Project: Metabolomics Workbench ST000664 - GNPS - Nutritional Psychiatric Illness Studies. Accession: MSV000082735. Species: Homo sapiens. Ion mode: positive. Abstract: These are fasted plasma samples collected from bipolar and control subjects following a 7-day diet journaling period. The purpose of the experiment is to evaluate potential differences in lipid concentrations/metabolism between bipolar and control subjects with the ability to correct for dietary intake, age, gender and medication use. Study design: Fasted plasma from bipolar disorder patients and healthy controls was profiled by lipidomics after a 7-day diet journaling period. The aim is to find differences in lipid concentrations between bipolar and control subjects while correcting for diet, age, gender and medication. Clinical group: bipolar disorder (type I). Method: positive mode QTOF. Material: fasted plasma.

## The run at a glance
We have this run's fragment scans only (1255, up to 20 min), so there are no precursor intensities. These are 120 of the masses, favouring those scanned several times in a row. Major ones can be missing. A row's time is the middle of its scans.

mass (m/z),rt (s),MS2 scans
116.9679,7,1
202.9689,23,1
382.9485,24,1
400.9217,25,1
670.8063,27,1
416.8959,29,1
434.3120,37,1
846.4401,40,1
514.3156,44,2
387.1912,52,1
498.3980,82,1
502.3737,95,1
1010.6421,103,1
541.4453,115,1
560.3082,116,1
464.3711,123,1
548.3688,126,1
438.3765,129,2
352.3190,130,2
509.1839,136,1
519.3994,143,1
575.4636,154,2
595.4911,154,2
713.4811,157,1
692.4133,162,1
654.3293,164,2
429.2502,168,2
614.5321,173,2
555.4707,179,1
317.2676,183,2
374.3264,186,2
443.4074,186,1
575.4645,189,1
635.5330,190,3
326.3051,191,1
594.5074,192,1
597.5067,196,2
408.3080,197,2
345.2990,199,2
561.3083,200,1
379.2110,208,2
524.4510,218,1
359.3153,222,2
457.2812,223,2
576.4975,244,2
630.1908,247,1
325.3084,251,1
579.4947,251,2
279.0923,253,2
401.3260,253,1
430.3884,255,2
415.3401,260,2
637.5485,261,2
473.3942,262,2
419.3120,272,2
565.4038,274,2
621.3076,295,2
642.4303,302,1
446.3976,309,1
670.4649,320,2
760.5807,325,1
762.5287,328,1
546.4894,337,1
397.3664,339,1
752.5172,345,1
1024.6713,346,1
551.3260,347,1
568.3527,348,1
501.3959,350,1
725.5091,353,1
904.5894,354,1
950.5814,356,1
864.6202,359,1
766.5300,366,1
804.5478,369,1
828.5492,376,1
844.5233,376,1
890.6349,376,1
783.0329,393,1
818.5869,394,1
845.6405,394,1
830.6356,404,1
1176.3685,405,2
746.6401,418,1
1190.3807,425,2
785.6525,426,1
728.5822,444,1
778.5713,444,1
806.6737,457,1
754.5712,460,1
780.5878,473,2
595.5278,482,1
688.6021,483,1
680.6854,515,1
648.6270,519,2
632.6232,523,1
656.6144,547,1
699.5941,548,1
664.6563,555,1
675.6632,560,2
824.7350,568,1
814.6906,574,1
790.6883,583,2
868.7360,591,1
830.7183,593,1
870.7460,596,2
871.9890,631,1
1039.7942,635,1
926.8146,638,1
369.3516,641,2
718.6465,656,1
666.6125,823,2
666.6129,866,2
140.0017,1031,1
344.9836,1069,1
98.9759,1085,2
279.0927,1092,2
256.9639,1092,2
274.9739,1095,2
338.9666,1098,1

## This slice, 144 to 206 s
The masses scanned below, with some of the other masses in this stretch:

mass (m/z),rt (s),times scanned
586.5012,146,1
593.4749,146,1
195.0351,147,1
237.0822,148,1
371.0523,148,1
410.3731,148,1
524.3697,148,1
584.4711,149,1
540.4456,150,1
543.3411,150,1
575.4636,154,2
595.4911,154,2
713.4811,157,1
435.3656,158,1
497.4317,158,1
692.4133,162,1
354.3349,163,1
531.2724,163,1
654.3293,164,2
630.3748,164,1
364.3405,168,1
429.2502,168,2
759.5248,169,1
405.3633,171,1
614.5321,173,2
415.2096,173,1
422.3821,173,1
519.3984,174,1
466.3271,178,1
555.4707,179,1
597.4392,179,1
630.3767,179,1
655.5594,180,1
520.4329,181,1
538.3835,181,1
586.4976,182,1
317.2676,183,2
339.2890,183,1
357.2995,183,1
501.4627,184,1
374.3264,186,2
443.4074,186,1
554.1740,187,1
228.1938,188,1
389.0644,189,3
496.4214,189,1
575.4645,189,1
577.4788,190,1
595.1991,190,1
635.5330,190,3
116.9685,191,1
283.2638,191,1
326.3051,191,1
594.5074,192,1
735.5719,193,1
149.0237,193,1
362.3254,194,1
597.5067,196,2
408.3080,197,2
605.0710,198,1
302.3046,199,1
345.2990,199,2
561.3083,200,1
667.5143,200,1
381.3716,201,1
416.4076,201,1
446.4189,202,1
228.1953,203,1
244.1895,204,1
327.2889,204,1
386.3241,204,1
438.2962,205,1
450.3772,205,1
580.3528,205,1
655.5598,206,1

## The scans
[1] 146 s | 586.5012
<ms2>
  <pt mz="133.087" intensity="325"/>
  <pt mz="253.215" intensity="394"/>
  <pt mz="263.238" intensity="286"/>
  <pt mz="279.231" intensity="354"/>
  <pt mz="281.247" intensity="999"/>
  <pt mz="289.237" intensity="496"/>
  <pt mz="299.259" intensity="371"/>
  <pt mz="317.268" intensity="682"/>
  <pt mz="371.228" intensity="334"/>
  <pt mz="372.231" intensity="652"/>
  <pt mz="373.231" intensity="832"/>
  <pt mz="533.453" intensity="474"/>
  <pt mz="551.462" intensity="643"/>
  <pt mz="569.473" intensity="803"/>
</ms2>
Ion formula probably C34H68NO6+.
Peak formulas, by exact mass: m/z 317.268 C18H37O4+ | m/z 299.259 C18H35O3+ | m/z 289.237 C16H33O4+ | m/z 281.247 C18H33O2+ | m/z 279.231 C18H31O2+ | m/z 263.238 C18H31O+ | m/z 253.215 C16H29O2+

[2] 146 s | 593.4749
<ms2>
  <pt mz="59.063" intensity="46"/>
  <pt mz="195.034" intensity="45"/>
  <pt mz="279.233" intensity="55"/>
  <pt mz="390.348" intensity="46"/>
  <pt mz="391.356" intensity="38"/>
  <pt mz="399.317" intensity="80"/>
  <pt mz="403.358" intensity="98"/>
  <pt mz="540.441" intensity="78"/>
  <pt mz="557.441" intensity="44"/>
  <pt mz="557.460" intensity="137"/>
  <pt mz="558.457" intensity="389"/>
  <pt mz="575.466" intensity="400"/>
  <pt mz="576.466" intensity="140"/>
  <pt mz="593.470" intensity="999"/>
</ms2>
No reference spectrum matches. No confident formula. Neutral losses: H2O to 575.466, 2 H2O to 557.460.

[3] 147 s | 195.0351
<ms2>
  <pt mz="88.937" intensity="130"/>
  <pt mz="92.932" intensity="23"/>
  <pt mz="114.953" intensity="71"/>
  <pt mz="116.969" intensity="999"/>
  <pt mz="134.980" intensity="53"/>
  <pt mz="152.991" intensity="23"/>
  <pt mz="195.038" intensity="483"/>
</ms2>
Reads as inorganic or metal-containing ion.

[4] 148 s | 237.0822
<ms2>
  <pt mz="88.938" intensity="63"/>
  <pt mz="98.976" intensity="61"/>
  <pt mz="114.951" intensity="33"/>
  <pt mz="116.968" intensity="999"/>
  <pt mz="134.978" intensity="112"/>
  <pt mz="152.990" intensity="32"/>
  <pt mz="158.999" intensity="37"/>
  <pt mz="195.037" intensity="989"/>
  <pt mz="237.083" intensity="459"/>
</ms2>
Reads as inorganic or metal-containing ion.

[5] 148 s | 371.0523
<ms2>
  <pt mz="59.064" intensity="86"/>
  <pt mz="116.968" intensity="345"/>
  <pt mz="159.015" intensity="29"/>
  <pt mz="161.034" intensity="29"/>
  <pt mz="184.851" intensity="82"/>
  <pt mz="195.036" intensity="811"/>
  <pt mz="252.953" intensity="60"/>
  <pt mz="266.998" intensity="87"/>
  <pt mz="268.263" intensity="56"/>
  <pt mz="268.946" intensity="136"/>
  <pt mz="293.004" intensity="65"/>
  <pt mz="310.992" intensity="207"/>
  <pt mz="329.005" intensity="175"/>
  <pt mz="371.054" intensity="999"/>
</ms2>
Reads as metal adduct ion. This scan alone may not settle the call.

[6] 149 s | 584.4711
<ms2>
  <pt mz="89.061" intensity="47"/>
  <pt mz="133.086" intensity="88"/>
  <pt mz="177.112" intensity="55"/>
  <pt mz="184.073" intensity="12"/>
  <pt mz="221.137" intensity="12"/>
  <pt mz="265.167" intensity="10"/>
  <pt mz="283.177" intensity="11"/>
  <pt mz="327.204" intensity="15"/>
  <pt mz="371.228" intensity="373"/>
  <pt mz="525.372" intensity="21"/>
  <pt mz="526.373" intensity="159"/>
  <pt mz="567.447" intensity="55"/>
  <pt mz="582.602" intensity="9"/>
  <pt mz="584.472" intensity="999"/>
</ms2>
Tentatively CCCCCCCCCCCCCCOCCOCCOCCOCCOCCOCCOCCOCCO or a related isomer (C30H62O9, [M+NH4]+). Likely class: Organooxygen compounds.
Chance of each structure for C30H62O9 [M+NH4]+: CCCCCCCCCCCCCCOCCOCCOCCOCCOCCOCCOCCOCCO, p=39% | CCCCCCCCCCCCC(C)OCCOCCOCCOCCOCCOCCOCCOCCO (in silico), p=5% | something else, p=56%
Peak formulas, by exact mass: m/z 584.472 C30H66NO9+ (precursor) | m/z 567.447 C30H63O9+ loss of NH3 | m/z 371.228 C16H35O9+ | m/z 177.112 C8H17O4+ | m/z 133.086 C6H13O3+ | m/z 89.061 C4H9O2+

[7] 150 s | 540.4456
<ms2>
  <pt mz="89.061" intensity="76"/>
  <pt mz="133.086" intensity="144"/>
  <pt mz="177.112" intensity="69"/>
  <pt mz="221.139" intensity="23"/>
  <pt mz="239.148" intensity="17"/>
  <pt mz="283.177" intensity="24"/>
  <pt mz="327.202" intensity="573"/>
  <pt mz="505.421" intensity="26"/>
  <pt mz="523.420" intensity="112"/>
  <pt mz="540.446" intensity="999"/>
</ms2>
Ion C28H62NO8+, likely [M+NH4]+ of C28H58O8; structure open.
Chance of each structure for C28H58O8 [M+NH4]+: CCCCCCCCCCCCCCOCCOCCOCCOCCOCCOCCOCCO, p=26% | CCCCCCCCCCCCC(C)OCCOCCOCCOCCOCCOCCOCCO (in silico), p=6% | something else, p=68%
Peak formulas, by exact mass: m/z 540.446 C28H62NO8+ (precursor) | m/z 523.420 C28H59O8+ loss of NH3 | m/z 327.202 C14H31O8+ | m/z 283.177 C12H27O7+

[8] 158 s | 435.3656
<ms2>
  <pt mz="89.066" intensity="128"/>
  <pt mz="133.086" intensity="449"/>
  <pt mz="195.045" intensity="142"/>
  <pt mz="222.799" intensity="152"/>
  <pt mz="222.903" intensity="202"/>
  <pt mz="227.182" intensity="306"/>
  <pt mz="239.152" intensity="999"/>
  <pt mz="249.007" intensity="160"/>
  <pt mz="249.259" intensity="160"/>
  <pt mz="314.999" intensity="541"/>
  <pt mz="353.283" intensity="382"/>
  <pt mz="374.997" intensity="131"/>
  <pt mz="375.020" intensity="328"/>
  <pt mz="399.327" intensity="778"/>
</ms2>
Ion formula probably C24H51O6+. This scan alone may not settle the call.

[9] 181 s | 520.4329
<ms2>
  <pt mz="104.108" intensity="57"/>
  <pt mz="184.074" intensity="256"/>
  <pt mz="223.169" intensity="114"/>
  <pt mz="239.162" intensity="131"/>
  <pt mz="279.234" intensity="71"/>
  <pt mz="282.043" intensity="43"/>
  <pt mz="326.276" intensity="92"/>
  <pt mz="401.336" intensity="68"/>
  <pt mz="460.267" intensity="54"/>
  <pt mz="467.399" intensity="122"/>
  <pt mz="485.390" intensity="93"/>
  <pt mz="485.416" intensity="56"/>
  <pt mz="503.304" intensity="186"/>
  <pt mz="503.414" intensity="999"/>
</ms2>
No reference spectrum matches. Candidate ion formulas, none certain: C32H58NO4+, score 0.30. Fragments with one fitting formula: 104.108 C5H14NO+.

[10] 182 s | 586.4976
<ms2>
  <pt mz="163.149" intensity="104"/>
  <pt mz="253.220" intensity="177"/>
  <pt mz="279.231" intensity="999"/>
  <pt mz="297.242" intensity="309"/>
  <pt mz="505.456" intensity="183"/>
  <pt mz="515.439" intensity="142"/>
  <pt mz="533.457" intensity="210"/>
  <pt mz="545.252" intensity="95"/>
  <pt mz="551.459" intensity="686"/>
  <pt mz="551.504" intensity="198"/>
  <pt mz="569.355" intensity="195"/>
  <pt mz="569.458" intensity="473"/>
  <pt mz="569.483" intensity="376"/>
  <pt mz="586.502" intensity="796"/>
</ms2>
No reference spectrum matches. No confident formula. Fragments with one fitting formula: 163.149 C12H19+.

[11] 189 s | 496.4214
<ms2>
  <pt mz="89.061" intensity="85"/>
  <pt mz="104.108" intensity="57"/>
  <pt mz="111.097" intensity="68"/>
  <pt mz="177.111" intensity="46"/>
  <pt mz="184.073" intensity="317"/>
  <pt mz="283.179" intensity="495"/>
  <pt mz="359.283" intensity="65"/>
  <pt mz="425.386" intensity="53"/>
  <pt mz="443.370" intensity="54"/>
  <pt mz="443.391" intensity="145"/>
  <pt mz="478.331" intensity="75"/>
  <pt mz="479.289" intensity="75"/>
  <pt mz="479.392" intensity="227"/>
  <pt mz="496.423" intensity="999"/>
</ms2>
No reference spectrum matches. No confident formula. Fragments with one fitting formula: 104.108 C5H14NO+, 89.061 C4H9O2+.

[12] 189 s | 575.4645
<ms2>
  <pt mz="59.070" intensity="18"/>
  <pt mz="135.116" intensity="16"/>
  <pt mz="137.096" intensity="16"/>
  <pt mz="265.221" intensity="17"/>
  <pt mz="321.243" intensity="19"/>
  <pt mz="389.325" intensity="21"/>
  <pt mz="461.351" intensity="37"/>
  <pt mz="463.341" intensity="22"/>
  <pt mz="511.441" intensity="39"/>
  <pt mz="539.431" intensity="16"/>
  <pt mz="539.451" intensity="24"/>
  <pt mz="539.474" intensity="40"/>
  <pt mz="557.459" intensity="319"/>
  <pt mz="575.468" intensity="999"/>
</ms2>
Ion C36H63O5+, likely [M+H]+ of C36H62O5; structure open.
Peak formulas, by exact mass: m/z 575.468 C36H63O5+ (precursor) | m/z 557.459 C36H61O4+ loss of H2O | m/z 539.451 C36H59O3+ loss of 2 H2O | m/z 511.441 C31H59O5+ loss of C5H4 | m/z 463.341 C28H47O5+ | m/z 389.325 C22H45O5+ | m/z 321.243 C20H33O3+ | m/z 137.096 C9H13O+ | m/z 135.116 C10H15+

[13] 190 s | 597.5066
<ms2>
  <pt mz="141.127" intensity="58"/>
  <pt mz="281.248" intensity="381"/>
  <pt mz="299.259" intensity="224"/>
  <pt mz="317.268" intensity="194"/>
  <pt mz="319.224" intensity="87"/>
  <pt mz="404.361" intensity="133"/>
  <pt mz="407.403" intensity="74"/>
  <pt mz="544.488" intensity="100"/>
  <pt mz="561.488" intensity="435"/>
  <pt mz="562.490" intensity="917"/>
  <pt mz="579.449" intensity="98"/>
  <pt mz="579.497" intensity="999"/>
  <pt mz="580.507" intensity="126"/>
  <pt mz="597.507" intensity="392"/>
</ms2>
Ion formula probably C36H69O6+.
Peak formulas, by exact mass: m/z 597.507 C36H69O6+ (precursor) | m/z 579.497 C36H67O5+ loss of H2O | m/z 561.488 C36H65O4+ loss of 2 H2O | m/z 544.488 C36H64O3+• | m/z 317.268 C18H37O4+ | m/z 299.259 C18H35O3+ | m/z 281.248 C18H33O2+ | m/z 141.127 C9H17O+

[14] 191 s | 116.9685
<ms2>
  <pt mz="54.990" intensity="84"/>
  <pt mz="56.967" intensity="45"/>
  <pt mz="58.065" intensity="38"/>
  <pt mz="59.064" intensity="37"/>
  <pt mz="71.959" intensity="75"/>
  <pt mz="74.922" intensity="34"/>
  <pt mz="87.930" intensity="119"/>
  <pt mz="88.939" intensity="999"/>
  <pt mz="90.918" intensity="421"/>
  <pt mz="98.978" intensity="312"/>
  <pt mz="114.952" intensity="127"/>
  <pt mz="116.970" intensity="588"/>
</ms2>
Reads as inorganic or metal-containing ion.

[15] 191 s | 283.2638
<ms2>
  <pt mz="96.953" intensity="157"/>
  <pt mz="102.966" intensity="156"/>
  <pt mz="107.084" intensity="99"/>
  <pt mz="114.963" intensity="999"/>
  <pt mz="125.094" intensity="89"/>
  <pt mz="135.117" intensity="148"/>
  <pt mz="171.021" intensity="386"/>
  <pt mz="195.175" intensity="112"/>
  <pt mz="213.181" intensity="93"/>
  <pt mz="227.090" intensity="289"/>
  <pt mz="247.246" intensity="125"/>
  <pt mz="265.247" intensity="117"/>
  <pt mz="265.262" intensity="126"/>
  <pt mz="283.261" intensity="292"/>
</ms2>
Ion formula probably C18H35O2+. This scan alone may not settle the call. Some main peaks are unassigned, so the spectrum may be mixed.

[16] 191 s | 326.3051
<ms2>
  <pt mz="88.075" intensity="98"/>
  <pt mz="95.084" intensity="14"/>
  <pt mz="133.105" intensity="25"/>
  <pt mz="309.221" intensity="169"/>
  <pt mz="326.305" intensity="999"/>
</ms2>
Ion C20H40NO2+, likely [M+H]+ of C20H39NO2; structure open.

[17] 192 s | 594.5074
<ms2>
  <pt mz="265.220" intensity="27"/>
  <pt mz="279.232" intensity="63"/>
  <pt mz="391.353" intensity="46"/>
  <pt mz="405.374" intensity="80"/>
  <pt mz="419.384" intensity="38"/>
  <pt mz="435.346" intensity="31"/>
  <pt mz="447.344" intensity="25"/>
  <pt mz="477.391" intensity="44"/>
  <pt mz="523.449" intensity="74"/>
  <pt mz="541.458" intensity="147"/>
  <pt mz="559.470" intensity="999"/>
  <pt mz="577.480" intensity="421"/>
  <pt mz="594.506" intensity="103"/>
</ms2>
Ion formula probably C36H68NO5+. Another ion of the same compound would help confirm this.

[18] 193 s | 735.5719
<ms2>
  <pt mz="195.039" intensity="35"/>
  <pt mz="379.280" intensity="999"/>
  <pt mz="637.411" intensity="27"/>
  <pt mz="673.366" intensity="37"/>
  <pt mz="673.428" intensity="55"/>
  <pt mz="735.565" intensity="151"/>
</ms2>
Composition C42H80NaO8+; not identified further. This scan alone may not settle the call.

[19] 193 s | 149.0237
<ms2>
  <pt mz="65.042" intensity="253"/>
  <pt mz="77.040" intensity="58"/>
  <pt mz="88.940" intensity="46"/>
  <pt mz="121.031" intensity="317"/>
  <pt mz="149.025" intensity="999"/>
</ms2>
Ion formula probably C8H5O3+.

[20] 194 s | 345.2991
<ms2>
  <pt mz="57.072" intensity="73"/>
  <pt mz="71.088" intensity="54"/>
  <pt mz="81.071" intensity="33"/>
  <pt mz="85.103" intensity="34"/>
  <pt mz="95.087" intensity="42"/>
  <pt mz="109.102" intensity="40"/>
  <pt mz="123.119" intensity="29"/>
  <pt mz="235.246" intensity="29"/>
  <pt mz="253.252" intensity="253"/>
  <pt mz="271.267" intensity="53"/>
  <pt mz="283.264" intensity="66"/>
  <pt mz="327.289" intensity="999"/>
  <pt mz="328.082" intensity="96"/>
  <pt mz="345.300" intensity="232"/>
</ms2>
A weak lead: MG 17:0, C20H40O4, [M+H]+.
Peak formulas, by exact mass: m/z 345.300 C20H41O4+ (precursor) | m/z 327.289 C20H39O3+ loss of H2O | m/z 283.264 C18H35O2+ loss of C2H6O2 | m/z 253.252 C17H33O+ loss of C3H8O3 | m/z 109.102 C8H13+ | m/z 95.087 C7H11+

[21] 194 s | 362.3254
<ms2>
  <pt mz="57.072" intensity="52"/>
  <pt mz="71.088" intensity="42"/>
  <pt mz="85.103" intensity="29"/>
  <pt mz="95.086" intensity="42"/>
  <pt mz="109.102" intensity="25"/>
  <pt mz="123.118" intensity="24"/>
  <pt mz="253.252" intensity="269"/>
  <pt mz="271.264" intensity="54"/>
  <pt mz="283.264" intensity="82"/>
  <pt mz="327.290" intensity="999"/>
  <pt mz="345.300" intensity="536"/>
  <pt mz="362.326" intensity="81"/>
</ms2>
Elutes with scan 20, and the two masses fit one molecule, C20H40O4, as [M+H]+ there and [M+NH4]+ here. Likely the lipid MG 17:0 (C20H40O4, [M+NH4]+).
Peak formulas, by exact mass: m/z 362.326 C20H44NO4+ (precursor) | m/z 345.300 C20H41O4+ loss of NH3 | m/z 327.290 C20H39O3+ loss of H2O + NH3 | m/z 283.264 C18H35O2+ | m/z 271.264 C17H35O2+ loss of C3H9NO2 | m/z 253.252 C17H33O+ | m/z 95.086 C7H11+

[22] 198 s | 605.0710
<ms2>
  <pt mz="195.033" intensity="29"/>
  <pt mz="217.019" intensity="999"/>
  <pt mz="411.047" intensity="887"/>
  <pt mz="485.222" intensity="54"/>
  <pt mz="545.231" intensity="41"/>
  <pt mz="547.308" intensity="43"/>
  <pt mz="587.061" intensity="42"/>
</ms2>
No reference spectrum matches. Candidate ion formulas, none certain: C21H21N2O19+, score 0.10.

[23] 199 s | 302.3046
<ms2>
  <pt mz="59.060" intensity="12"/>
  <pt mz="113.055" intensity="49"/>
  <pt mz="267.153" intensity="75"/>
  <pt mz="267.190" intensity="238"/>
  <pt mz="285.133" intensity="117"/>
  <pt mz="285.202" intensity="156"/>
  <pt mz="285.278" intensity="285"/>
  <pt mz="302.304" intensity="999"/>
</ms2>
Composition C18H40NO2+; not identified further.

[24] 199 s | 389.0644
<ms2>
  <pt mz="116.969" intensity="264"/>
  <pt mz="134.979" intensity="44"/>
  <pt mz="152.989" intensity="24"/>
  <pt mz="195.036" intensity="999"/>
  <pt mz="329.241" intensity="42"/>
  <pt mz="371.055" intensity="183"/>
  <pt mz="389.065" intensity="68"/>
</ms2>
The ion at 195.036 would be the monomer if this is a proton-bound dimer. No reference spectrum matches. No confident formula. Neutral losses: H2O to 371.055.

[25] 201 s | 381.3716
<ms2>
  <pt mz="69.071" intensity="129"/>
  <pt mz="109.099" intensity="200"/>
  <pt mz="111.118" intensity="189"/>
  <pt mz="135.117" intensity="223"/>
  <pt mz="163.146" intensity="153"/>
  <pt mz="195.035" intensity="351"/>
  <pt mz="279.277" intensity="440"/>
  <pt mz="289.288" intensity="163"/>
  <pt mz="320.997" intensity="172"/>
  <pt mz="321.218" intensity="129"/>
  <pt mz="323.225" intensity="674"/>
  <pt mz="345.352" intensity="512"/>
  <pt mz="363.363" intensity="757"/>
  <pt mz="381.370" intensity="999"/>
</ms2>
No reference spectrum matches. No confident formula. Neutral losses: H2O to 363.363, 2 H2O to 345.352. Fragments with one fitting formula: 135.117 C10H15+, 69.071 C5H9+.

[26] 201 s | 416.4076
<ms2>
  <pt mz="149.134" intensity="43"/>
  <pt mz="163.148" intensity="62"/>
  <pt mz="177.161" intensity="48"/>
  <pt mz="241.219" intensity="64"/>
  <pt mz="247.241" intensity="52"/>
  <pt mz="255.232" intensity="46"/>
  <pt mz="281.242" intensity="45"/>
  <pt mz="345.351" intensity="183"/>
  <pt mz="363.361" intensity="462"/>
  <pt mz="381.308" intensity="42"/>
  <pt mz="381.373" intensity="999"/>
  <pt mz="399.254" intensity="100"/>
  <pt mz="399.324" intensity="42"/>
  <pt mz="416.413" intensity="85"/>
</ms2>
Ion C25H54NO3+, likely [M+NH4]+ of C25H50O3; structure open. Likely class: Fatty Acyls.
Chance of each structure for C25H50O3 [M+NH4]+: 17-hydroxypentacosanoic acid, CCCCCCCCC(O)CCCCCCCCCCCCCCCC(=O)O, p=7% | 13-hydroxypentacosanoic acid, CCCCCCCCCCCCC(O)CCCCCCCCCCCC(=O)O (in silico), p=7% | 16-hydroxypentacosanoic acid, CCCCCCCCCC(O)CCCCCCCCCCCCCCC(=O)O, p=6% | 18-hydroxypentacosanoic acid, CCCCCCCC(O)CCCCCCCCCCCCCCCCC(=O)O, p=5% | 15-Hydroxy-pentacosanoic acid, CCCCCCCCCCC(O)CCCCCCCCCCCCCC(=O)O, p=5% | something else, p=70%
Peak formulas, by exact mass: m/z 416.413 C25H54NO3+ (precursor) | m/z 381.373 C25H49O2+ loss of H2O + NH3 | m/z 363.361 C25H47O+ loss of 2 H2O + NH3 | m/z 345.351 C25H45+ | m/z 163.148 C12H19+ | m/z 149.134 C11H17+

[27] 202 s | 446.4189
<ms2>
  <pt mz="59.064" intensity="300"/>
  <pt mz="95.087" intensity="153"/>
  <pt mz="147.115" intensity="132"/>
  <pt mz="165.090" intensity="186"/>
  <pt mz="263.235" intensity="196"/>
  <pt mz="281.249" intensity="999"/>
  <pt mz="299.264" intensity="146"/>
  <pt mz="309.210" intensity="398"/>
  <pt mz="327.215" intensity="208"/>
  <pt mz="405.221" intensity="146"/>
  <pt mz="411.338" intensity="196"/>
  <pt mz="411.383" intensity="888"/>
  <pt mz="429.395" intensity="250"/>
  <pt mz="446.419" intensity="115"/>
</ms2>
Ion C26H56NO4+, likely [M+NH4]+ of C26H52O4; structure open. Some main peaks are unassigned, so the spectrum may be mixed.

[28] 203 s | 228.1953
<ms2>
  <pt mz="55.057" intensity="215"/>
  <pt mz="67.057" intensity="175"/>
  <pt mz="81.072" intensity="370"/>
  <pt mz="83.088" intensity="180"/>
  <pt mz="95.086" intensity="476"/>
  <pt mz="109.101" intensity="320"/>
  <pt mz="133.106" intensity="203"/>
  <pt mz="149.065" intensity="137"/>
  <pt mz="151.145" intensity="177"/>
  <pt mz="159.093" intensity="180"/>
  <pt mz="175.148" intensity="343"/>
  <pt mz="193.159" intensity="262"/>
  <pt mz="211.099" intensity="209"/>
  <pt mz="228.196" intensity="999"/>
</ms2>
Composition C13H26NO2+; not identified further. This scan alone may not settle the call.

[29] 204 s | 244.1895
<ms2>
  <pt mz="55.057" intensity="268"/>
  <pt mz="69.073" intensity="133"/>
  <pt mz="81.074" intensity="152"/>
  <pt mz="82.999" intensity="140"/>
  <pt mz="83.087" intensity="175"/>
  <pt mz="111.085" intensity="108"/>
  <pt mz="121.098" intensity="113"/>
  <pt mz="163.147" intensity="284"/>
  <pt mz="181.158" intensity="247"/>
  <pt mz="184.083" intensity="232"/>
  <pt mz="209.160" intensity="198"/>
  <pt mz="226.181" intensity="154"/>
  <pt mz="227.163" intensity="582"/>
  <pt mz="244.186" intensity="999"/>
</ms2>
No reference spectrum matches. No confident formula. Neutral losses: H2O to 226.181.

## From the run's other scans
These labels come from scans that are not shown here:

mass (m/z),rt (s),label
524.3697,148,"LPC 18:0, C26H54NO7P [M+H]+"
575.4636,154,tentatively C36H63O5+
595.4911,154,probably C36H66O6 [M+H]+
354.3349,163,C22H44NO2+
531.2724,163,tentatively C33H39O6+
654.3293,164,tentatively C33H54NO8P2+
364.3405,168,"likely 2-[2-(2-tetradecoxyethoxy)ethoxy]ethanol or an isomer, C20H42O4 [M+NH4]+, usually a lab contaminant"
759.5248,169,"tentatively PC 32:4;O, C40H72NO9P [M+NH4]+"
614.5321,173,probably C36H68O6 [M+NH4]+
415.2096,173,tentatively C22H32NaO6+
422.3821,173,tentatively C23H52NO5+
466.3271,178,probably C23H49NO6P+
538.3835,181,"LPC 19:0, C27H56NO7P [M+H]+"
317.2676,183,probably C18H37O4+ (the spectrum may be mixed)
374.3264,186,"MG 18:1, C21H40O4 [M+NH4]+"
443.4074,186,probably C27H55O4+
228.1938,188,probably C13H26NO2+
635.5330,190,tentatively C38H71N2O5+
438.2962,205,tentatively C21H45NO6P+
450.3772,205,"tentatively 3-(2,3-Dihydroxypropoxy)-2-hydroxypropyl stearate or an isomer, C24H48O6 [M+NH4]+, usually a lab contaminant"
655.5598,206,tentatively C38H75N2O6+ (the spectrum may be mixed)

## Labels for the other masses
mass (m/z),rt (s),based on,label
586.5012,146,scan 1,tentatively C34H68NO6+
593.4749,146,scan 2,unlabelled
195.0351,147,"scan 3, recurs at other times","probably an inorganic or metal-containing ion (perhaps background, or a peak's tail)"
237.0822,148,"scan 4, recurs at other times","probably an inorganic or metal-containing ion (perhaps background, or a peak's tail)"
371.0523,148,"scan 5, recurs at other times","probably a metal adduct ion (perhaps background, or a peak's tail)"
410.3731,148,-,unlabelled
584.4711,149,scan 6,"tentatively CCCCCCCCCCCCCCOCCOCCOCCOCCOCCOCCOCCOCCO or an isomer, C30H62O9 [M+NH4]+, usually a lab contaminant"
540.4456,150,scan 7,"probably C28H58O8 [M+NH4]+, in a PEG-type series, so probably a contaminant"
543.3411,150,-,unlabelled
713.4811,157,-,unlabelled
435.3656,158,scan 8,tentatively C24H51O6+
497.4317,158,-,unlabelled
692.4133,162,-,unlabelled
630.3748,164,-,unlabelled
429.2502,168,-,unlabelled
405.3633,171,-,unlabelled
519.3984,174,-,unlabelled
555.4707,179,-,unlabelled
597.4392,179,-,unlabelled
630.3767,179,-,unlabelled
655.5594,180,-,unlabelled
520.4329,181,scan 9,unlabelled
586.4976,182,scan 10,unlabelled
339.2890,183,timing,probably [M+H-H2O]+ of the molecule that gives 374.3264 (MG 18:1)
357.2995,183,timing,probably [M+H]+ of the molecule that gives 374.3264 (MG 18:1)
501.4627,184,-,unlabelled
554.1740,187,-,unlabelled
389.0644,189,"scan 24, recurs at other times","unlabelled (perhaps background, or a peak's tail)"
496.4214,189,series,"probably an ethoxylated polymer, one of a series 44.026 Da apart in neutral mass"
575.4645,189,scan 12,probably C36H62O5 [M+H]+
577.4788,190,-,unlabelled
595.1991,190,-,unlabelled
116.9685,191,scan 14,probably an inorganic or metal-containing ion
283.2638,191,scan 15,tentatively C18H35O2+ (the spectrum may be mixed)
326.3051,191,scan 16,probably C20H39NO2 [M+H]+
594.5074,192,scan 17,tentatively C36H68NO5+
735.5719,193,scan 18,probably C42H80NaO8+
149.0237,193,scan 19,tentatively C8H5O3+
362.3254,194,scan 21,"likely MG 17:0, C20H40O4 [M+NH4]+"
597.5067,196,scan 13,tentatively C36H69O6+
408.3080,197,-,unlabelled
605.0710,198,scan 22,unlabelled
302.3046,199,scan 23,probably C18H40NO2+
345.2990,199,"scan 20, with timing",probably [M+H]+ of the molecule that gives 362.3254 (likely MG 17:0)
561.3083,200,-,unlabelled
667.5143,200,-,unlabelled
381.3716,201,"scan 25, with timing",probably [M+H-H2O]+ of the molecule that gives 416.4076 (C25H50O3)
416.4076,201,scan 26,probably C25H50O3 [M+NH4]+
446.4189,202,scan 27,probably C26H52O4 [M+NH4]+ (the spectrum may be mixed)
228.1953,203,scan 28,probably C13H26NO2+
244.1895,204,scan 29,unlabelled
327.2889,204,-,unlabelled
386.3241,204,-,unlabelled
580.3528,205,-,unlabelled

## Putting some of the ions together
- At 186 s, 3 masses probably come from one molecule, MG 18:1 (C21H40O4): 374.3264 [M+NH4]+, 357.2995 [M+H]+ and 339.2890 [M+H-H2O]+.
- At 194 s, 2 masses probably come from one molecule, likely MG 17:0 (C20H40O4): 362.3254 [M+NH4]+ and 345.2990 [M+H]+.
- At 201 s, 2 masses probably come from one molecule, C25H50O3: 416.4076 [M+NH4]+ and 381.3716 [M+H-H2O]+.